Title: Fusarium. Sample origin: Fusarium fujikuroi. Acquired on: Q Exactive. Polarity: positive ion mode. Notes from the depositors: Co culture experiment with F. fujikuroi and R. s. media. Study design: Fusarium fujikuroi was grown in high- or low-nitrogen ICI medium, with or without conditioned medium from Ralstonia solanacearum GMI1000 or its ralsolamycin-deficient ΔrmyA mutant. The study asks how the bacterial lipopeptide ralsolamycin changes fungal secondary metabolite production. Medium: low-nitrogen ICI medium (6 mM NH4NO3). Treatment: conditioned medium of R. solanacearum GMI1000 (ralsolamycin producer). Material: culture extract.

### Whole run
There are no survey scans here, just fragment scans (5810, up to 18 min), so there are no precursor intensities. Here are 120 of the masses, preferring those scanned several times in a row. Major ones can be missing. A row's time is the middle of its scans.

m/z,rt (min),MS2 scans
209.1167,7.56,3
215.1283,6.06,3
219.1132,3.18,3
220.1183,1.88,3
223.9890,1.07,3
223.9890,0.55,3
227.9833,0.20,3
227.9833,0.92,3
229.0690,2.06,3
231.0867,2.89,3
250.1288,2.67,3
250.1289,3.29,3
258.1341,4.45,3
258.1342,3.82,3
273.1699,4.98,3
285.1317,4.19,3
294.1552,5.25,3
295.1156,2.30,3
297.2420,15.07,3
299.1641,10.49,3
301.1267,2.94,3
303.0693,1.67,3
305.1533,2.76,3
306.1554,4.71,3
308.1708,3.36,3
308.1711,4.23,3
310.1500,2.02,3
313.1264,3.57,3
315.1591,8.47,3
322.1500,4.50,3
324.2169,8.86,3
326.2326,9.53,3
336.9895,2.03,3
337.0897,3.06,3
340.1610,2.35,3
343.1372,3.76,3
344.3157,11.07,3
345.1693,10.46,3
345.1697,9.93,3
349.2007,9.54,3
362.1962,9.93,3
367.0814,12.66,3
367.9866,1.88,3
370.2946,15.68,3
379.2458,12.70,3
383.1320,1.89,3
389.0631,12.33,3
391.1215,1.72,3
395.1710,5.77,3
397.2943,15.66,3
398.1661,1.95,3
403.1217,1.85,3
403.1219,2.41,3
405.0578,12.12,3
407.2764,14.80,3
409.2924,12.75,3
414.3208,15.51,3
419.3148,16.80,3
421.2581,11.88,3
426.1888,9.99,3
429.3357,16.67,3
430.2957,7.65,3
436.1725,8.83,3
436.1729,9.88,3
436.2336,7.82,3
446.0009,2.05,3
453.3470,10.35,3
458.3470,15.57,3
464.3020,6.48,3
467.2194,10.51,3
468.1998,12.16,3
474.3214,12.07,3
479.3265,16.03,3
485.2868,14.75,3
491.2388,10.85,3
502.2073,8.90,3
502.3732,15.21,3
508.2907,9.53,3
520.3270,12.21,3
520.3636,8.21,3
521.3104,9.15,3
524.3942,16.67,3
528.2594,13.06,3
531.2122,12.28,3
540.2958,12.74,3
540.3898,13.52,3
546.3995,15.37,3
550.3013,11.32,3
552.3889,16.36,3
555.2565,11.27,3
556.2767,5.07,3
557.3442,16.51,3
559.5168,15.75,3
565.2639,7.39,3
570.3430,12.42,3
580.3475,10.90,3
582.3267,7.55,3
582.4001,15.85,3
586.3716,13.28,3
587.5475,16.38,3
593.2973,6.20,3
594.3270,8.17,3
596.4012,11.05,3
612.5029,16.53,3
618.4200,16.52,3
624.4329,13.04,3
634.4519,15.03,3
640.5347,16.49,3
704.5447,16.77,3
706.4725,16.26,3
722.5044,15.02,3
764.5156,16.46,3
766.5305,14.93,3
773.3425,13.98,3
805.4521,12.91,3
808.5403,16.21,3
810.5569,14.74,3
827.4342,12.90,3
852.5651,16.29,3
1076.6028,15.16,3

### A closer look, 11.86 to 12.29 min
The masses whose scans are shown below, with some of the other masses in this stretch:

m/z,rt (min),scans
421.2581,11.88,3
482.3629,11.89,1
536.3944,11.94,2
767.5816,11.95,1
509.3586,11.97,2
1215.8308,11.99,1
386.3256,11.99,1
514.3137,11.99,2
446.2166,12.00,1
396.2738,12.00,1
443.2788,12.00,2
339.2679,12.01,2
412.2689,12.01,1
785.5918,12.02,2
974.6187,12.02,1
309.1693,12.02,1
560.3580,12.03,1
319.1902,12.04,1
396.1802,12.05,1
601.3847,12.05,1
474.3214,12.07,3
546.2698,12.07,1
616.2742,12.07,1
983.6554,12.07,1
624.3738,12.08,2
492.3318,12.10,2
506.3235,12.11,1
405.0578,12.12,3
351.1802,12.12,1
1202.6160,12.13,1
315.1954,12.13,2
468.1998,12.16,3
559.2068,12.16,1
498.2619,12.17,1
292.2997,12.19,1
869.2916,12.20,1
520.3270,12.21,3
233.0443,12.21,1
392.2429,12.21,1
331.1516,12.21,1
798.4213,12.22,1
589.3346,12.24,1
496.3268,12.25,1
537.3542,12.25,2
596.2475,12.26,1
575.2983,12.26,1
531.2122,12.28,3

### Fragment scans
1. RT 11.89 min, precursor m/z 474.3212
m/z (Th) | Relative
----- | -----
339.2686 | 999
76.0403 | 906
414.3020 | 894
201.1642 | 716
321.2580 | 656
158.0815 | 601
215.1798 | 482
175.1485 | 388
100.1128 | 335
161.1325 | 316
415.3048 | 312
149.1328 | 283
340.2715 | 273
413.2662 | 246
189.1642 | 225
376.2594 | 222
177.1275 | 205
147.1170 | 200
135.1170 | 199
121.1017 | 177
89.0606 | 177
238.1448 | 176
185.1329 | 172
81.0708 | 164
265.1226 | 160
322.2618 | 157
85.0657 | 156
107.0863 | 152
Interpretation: The ion is C28H44NO5+. Likely class: Steroids and steroid derivatives.
Assigned peaks:
414.3020 C26H40NO3+ loss of C2H4O2
339.2686 C24H35O+
321.2580 C24H33+
238.1448 C13H20NO3+
215.1798 C16H23+
201.1642 C15H21+
189.1642 C14H21+
185.1329 C14H17+
177.1275 C12H17O+
175.1485 C13H19+
161.1325 C12H17+
158.0815 C7H12NO3+
149.1328 C11H17+
147.1170 C11H15+
135.1170 C10H15+
121.1017 C9H13+
107.0863 C8H11+
100.1128 C6H14N+
85.0657 C5H9O+
81.0708 C6H9+
76.0403 C2H6NO2+

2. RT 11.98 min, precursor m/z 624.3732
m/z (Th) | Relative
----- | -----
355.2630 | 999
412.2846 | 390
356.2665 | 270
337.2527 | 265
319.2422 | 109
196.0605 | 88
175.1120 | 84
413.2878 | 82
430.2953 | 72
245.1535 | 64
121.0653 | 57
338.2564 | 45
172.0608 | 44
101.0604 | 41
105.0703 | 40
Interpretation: Best ion formula, uncertain: C33H54NO10+.
Assigned peaks:
430.2953 C26H40NO4+
412.2846 C26H38NO3+
355.2630 C24H35O2+
337.2527 C24H33O+
319.2422 C24H31+
245.1535 C16H21O2+
196.0605 C9H10NO4+
175.1120 C12H15O+
172.0608 C7H10NO4+
105.0703 C8H9+
101.0604 C5H9O2+

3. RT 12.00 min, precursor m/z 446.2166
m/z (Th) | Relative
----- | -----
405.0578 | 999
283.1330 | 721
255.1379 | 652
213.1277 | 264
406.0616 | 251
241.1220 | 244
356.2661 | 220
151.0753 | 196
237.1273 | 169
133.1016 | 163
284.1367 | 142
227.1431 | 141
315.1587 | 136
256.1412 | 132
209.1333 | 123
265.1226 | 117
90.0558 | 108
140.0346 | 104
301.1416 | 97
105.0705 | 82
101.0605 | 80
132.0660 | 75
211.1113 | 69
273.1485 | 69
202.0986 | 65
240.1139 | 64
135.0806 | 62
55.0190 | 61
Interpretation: C24H32NO7+; most likely C24H31NO7 as [M+H]+. No structure assigned.
Assigned peaks:
315.1587 C19H23O4+
283.1330 C18H19O3+
273.1485 C17H21O3+
265.1226 C18H17O2+
255.1379 C17H19O2+
241.1220 C16H17O2+
237.1273 C17H17O+
227.1431 C16H19O+
213.1277 C15H17O+
211.1113 C15H15O+
209.1333 C16H17+
151.0753 C9H11O2+
140.0346 C6H6NO3+
133.1016 C10H13+
132.0660 C5H10NO3+
105.0705 C8H9+
101.0605 C5H9O2+
90.0558 C3H8NO2+
55.0190 C3H3O+

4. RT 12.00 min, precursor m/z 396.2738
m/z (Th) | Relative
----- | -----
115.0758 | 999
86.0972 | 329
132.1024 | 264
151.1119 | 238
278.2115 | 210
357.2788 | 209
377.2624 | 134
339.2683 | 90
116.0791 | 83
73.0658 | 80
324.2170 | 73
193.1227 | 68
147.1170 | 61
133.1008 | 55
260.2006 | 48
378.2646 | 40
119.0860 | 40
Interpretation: C22H38NO5+; most likely C22H37NO5 as [M+H]+. No structure assigned.
Assigned peaks:
324.2170 C18H30NO4+ loss of C4H8O
278.2115 C17H28NO2+
260.2006 C17H26NO+
193.1227 C12H17O2+
151.1119 C10H15O+
147.1170 C11H15+
133.1008 C10H13+
132.1024 C6H14NO2+
119.0860 C9H11+
115.0758 C6H11O2+
86.0972 C5H12N+
73.0658 C4H9O+

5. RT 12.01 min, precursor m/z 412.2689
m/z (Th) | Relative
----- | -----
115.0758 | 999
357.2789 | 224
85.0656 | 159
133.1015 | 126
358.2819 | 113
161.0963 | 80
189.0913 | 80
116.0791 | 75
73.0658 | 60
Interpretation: C22H38NO6+; most likely C22H34O6 as [M+NH4]+. No structure assigned.
Assigned peaks:
189.0913 C12H13O2+
161.0963 C11H13O+
133.1015 C10H13+
115.0758 C6H11O2+
85.0656 C5H9O+
73.0658 C4H9O+

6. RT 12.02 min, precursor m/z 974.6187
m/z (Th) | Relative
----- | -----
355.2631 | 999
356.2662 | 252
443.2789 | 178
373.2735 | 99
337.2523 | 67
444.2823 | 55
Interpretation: Best ion formula, uncertain: C54H88NO14+. Another ion of the same compound would help confirm this.
Assigned peaks:
443.2789 C27H39O5+
373.2735 C24H37O3+
355.2631 C24H35O2+
337.2523 C24H33O+

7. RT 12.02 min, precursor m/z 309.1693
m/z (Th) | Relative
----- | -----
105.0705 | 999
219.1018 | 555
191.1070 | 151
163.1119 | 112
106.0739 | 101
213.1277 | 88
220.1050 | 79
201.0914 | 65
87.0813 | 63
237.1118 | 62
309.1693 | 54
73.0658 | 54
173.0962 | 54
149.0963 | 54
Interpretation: C17H25O5+; most likely C17H24O5 as [M+H]+. No structure assigned.
Assigned peaks:
309.1693 C17H25O5+ (precursor)
237.1118 C13H17O4+ loss of C4H8O
219.1018 C13H15O3+ loss of C4H10O2
213.1277 C15H17O+
191.1070 C12H15O2+
173.0962 C12H13O+
163.1119 C11H15O+
149.0963 C10H13O+
105.0705 C8H9+
87.0813 C5H11O+
73.0658 C4H9O+

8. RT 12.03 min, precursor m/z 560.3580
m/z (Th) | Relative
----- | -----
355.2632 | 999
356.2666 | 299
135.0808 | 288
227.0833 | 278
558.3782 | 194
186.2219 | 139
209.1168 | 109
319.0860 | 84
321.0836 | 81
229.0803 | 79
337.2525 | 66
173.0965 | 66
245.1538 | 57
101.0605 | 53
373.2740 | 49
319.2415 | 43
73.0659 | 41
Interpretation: Best ion formula, uncertain: C32H50NO7+.
Assigned peaks:
373.2740 C24H37O3+
355.2632 C24H35O2+
337.2525 C24H33O+
319.2415 C24H31+
245.1538 C16H21O2+
209.1168 C12H17O3+
186.2219 C12H28N+
173.0965 C12H13O+
101.0605 C5H9O2+
73.0659 C4H9O+

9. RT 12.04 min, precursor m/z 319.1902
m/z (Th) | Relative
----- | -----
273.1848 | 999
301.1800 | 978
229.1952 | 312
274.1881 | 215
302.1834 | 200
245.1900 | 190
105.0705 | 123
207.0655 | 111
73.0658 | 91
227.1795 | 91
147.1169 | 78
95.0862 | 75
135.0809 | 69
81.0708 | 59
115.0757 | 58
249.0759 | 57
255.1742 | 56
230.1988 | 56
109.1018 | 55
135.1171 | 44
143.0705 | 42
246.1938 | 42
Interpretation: C19H27O4+; most likely C19H26O4 as [M+H]+. No structure assigned.
Assigned peaks:
301.1800 C19H25O3+ loss of H2O
273.1848 C18H25O2+ loss of CH2O2
255.1742 C18H23O+ loss of CH2O2 + H2O
245.1900 C17H25O+ loss of C2H2O3
229.1952 C17H25+ loss of C2H2O4
227.1795 C17H23+ loss of C2H4O4
207.0655 C11H11O4+
147.1169 C11H15+
143.0705 C7H11O3+
135.1171 C10H15+
115.0757 C6H11O2+
109.1018 C8H13+
105.0705 C8H9+
95.0862 C7H11+
81.0708 C6H9+
73.0658 C4H9O+
Candidates for C19H26O4 [M+H]+, with the chance of each:
CC1CC23CC1CCC2C12CCCC(C)(C(=O)O1)C2C3C(=O)O (in silico) (0.13)
C=C1CC23CC1CCC2C1CCCC(C)(C(=O)O)C1C3C(=O)O (0.13)
elisabanolide, CC1CCC2C(C)C3CC2(C1=O)C(=O)C1(C)C(=O)OC(C)(C)C31 (0.04)
none of these (0.70)

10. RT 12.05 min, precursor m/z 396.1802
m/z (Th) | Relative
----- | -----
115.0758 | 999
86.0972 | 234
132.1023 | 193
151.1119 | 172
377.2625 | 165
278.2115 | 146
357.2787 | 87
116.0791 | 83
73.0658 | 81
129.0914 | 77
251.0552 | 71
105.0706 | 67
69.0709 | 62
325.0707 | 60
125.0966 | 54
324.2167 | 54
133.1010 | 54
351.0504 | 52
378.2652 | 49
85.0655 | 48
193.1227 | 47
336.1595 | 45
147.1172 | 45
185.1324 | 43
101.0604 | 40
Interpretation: Best ion formula, uncertain: C23H26NO5+. A better scan would help confirm this.
Assigned peaks:
336.1595 C21H22NO3+ loss of C2H4O2
193.1227 C12H17O2+
185.1324 C14H17+
151.1119 C10H15O+
147.1172 C11H15+
133.1010 C10H13+
132.1023 C6H14NO2+
129.0914 C7H13O2+
125.0966 C8H13O+
115.0758 C6H11O2+
105.0706 C8H9+
101.0604 C5H9O2+
86.0972 C5H12N+
85.0655 C5H9O+
73.0658 C4H9O+
69.0709 C5H9+

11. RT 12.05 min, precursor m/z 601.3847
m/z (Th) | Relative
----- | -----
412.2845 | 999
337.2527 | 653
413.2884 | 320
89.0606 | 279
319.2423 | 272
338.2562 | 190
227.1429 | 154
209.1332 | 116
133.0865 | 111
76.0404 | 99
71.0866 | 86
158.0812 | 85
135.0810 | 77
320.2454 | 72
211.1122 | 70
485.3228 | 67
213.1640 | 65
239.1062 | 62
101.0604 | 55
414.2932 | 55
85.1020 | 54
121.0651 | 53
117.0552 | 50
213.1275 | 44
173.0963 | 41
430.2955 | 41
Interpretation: By mass alone: 133.0865 C6H13O3+, 117.0552 C5H9O3+, 101.0604 C5H9O2+, 89.0606 C4H9O2+, 85.1020 C6H13+, 76.0404 C2H6NO2+, 71.0866 C5H11+. Often a marker: 89.0606 (polyethylene glycol unit); isomers are possible. No formula scored well. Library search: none.

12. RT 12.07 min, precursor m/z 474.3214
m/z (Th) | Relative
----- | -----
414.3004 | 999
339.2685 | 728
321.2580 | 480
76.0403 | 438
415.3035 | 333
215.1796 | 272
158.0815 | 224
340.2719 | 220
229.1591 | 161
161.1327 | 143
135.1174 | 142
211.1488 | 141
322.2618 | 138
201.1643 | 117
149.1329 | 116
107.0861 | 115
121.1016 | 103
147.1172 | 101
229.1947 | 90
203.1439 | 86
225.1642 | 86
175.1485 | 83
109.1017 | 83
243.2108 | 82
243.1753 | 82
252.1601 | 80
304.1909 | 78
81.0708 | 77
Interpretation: The ion is C28H44NO5+.
Assigned peaks:
414.3004 C26H40NO3+ loss of C2H4O2
339.2685 C24H35O+
321.2580 C24H33+
304.1909 C18H26NO3+
252.1601 C14H22NO3+
243.2108 C18H27+
243.1753 C17H23O+
229.1947 C17H25+
229.1591 C16H21O+
225.1642 C17H21+
215.1796 C16H23+
211.1488 C16H19+
203.1439 C14H19O+
201.1643 C15H21+
175.1485 C13H19+
161.1327 C12H17+
158.0815 C7H12NO3+
149.1329 C11H17+
147.1172 C11H15+
135.1174 C10H15+
121.1016 C9H13+
109.1017 C8H13+
107.0861 C8H11+
81.0708 C6H9+
76.0403 C2H6NO2+

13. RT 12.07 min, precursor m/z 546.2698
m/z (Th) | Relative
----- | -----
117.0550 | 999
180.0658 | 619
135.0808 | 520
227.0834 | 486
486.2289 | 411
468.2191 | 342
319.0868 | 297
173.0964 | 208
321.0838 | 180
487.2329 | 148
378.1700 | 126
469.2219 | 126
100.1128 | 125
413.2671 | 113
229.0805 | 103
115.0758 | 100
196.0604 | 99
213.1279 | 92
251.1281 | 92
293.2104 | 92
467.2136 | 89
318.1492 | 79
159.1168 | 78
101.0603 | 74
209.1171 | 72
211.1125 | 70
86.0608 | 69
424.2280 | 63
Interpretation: Best ion formula, uncertain: C29H40NO9+.
Assigned peaks:
486.2289 C27H34O8+•
378.1700 C20H26O7+•
321.0838 C15H15NO7+•
251.1281 C14H19O4+
213.1279 C15H17O+
211.1125 C15H15O+
209.1171 C12H17O3+
196.0604 C9H10NO4+
180.0658 C9H10NO3+
173.0964 C12H13O+
159.1168 C12H15+
117.0550 C5H9O3+
115.0758 C6H11O2+
101.0603 C5H9O2+
100.1128 C6H14N+
86.0608 C4H8NO+

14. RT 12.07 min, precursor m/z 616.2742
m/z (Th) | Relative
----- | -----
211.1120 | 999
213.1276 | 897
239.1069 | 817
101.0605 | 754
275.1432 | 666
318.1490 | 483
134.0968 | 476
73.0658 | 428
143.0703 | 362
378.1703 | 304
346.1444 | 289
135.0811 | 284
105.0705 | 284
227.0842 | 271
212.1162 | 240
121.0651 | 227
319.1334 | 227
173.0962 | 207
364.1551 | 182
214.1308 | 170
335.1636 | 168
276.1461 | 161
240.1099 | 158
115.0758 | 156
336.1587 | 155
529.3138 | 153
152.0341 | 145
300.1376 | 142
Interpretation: C32H42NO11+; most likely C32H41NO11 as [M+H]+. No structure assigned.
Assigned peaks:
378.1703 C23H24NO4+
364.1551 C22H22NO4+
346.1444 C22H20NO3+
335.1636 C22H23O3+
319.1334 C21H19O3+
318.1490 C21H20NO2+
300.1376 C21H18NO+
275.1432 C20H19O+
239.1069 C16H15O2+
213.1276 C15H17O+
211.1120 C15H15O+
173.0962 C12H13O+
152.0341 C7H6NO3+
143.0703 C7H11O3+
134.0968 C9H12N+
115.0758 C6H11O2+
105.0705 C8H9+
101.0605 C5H9O2+
73.0658 C4H9O+

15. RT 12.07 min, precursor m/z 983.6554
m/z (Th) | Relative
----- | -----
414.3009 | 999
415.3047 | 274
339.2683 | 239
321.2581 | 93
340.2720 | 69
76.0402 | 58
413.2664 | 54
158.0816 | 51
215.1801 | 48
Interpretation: The ion is C56H91N2O12+.
Assigned peaks:
414.3009 C26H40NO3+
413.2664 C21H37N2O6+
339.2683 C24H35O+
321.2581 C24H33+
215.1801 C16H23+
158.0816 C7H12NO3+
76.0402 C2H6NO2+

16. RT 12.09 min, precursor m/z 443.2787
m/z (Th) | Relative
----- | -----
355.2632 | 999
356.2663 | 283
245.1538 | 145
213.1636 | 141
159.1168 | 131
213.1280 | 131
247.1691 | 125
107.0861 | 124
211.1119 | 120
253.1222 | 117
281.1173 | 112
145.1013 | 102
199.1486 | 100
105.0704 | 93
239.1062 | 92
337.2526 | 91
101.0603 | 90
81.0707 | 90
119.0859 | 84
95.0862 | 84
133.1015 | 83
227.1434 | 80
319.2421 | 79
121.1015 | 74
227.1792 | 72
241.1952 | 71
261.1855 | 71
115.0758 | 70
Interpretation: Level 4: C25H40O5 | [M+Na]+.
Assigned peaks:
261.1855 C17H25O2+
247.1691 C16H23O2+
245.1538 C16H21O2+
241.1952 C18H25+
227.1792 C17H23+
227.1434 C16H19O+
213.1636 C16H21+
213.1280 C15H17O+
211.1119 C15H15O+
199.1486 C15H19+
159.1168 C12H15+
145.1013 C11H13+
133.1015 C10H13+
121.1015 C9H13+
119.0859 C9H11+
115.0758 C6H11O2+
107.0861 C8H11+
105.0704 C8H9+
101.0603 C5H9O2+
95.0862 C7H11+
81.0707 C6H9+

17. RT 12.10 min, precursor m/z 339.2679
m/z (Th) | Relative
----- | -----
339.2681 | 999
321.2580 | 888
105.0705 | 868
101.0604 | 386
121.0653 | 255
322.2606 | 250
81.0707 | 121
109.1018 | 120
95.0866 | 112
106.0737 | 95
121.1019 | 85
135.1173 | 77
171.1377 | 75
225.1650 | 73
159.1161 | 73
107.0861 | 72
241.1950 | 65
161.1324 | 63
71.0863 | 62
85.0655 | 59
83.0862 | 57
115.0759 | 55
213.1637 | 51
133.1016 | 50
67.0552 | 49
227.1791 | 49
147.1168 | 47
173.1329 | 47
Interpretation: C24H35O+; most likely C24H34O as [M+H]+. No structure assigned.
Assigned peaks:
339.2681 C24H35O+ (precursor)
321.2580 C24H33+ loss of H2O
241.1950 C18H25+ loss of C6H10O
227.1791 C17H23+
225.1650 C17H21+
213.1637 C16H21+
173.1329 C13H17+
161.1324 C12H17+
147.1168 C11H15+
135.1173 C10H15+
133.1016 C10H13+
121.1019 C9H13+
109.1018 C8H13+
107.0861 C8H11+
105.0705 C8H9+
95.0866 C7H11+
85.0655 C5H9O+
83.0862 C6H11+
81.0707 C6H9+
71.0863 C5H11+
67.0552 C5H7+

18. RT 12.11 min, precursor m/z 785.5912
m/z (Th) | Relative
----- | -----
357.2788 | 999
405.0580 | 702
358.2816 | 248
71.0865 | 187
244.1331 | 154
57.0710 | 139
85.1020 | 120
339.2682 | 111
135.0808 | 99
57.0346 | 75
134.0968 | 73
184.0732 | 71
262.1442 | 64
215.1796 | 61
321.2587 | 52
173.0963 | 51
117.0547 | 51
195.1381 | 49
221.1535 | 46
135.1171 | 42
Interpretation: The ion is C48H81O8+.
Assigned peaks:
357.2788 C24H37O2+
339.2682 C24H35O+
321.2587 C24H33+
221.1535 C14H21O2+
215.1796 C16H23+
195.1381 C12H19O2+
173.0963 C12H13O+
135.1171 C10H15+
117.0547 C5H9O3+
85.1020 C6H13+
71.0865 C5H11+
57.0710 C4H9+
57.0346 C3H5O+

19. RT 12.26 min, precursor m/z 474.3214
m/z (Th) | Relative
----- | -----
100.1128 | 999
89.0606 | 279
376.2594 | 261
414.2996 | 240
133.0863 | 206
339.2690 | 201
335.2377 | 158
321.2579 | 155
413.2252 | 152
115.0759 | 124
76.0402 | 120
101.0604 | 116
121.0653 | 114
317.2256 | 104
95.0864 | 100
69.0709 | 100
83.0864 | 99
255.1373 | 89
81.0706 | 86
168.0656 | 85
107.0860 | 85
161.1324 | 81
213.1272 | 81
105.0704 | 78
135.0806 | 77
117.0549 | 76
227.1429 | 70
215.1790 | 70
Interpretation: Best ion formula, uncertain: C28H44NO5+.
Assigned peaks:
414.2996 C26H40NO3+ loss of C2H4O2
339.2690 C24H35O+
321.2579 C24H33+
227.1429 C16H19O+
215.1790 C16H23+
213.1272 C15H17O+
168.0656 C8H10NO3+
161.1324 C12H17+
117.0549 C5H9O3+
115.0759 C6H11O2+
107.0860 C8H11+
105.0704 C8H9+
101.0604 C5H9O2+
100.1128 C6H14N+
95.0864 C7H11+
83.0864 C6H11+
81.0706 C6H9+
76.0402 C2H6NO2+
69.0709 C5H9+

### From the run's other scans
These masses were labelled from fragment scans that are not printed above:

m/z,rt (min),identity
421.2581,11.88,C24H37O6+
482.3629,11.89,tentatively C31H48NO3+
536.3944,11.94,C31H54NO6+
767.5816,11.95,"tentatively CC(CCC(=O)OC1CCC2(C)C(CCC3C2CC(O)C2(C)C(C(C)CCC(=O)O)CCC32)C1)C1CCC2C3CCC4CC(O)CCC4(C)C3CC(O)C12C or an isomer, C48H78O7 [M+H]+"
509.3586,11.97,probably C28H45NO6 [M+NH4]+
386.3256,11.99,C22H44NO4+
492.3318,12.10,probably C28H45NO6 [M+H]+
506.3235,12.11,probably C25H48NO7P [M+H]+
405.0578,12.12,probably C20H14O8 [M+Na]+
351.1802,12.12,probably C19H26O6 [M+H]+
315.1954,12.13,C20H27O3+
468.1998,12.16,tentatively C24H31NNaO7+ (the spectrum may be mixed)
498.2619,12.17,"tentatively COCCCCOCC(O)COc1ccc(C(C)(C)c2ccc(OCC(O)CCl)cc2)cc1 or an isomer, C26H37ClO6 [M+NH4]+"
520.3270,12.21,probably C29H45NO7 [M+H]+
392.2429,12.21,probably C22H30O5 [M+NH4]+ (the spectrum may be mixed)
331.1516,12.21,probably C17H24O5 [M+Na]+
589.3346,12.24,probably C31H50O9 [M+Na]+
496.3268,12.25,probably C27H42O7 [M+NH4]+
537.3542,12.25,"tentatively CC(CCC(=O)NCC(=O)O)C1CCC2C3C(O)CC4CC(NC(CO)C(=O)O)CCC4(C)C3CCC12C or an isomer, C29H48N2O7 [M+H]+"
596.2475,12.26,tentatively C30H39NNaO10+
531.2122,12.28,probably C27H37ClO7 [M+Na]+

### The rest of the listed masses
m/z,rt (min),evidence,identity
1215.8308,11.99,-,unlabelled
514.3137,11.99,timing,probably [M+Na]+ of the molecule that gives 509.3586 (C28H45NO6)
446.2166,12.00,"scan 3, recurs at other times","probably C24H31NO7 [M+H]+ (perhaps background, or a peak's tail)"
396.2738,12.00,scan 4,probably C22H37NO5 [M+H]+
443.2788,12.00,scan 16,probably C25H40O5 [M+Na]+
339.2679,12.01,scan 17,probably C24H34O [M+H]+
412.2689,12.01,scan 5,probably C22H34O6 [M+NH4]+
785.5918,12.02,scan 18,C48H81O8+
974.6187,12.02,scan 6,tentatively C54H88NO14+
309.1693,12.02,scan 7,probably C17H24O5 [M+H]+
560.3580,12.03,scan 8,tentatively C32H50NO7+
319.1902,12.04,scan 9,probably C19H26O4 [M+H]+
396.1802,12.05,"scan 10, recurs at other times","tentatively C23H26NO5+ (perhaps background, or a peak's tail)"
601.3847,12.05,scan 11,unlabelled
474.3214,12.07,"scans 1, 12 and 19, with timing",probably [M+H-H2O]+ of the molecule that gives 492.3318 (C28H45NO6)
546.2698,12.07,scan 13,tentatively C29H40NO9+
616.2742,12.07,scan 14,probably C32H41NO11 [M+H]+
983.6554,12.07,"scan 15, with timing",probably [2M+H]+ of the molecule that gives 492.3318 (C28H45NO6)
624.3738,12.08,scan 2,tentatively C33H54NO10+
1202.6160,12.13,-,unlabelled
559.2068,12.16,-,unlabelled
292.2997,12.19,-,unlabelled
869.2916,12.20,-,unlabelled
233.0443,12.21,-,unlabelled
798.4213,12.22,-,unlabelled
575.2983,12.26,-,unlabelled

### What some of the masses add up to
- At 11.97 min, 2 masses probably come from one molecule, C28H45NO6: 509.3586 [M+NH4]+ and 514.3137 [M+Na]+.
- At 12.10 min, 3 masses probably come from one molecule, C28H45NO6: 492.3318 [M+H]+, 474.3214 [M+H-H2O]+ and 983.6554 [2M+H]+.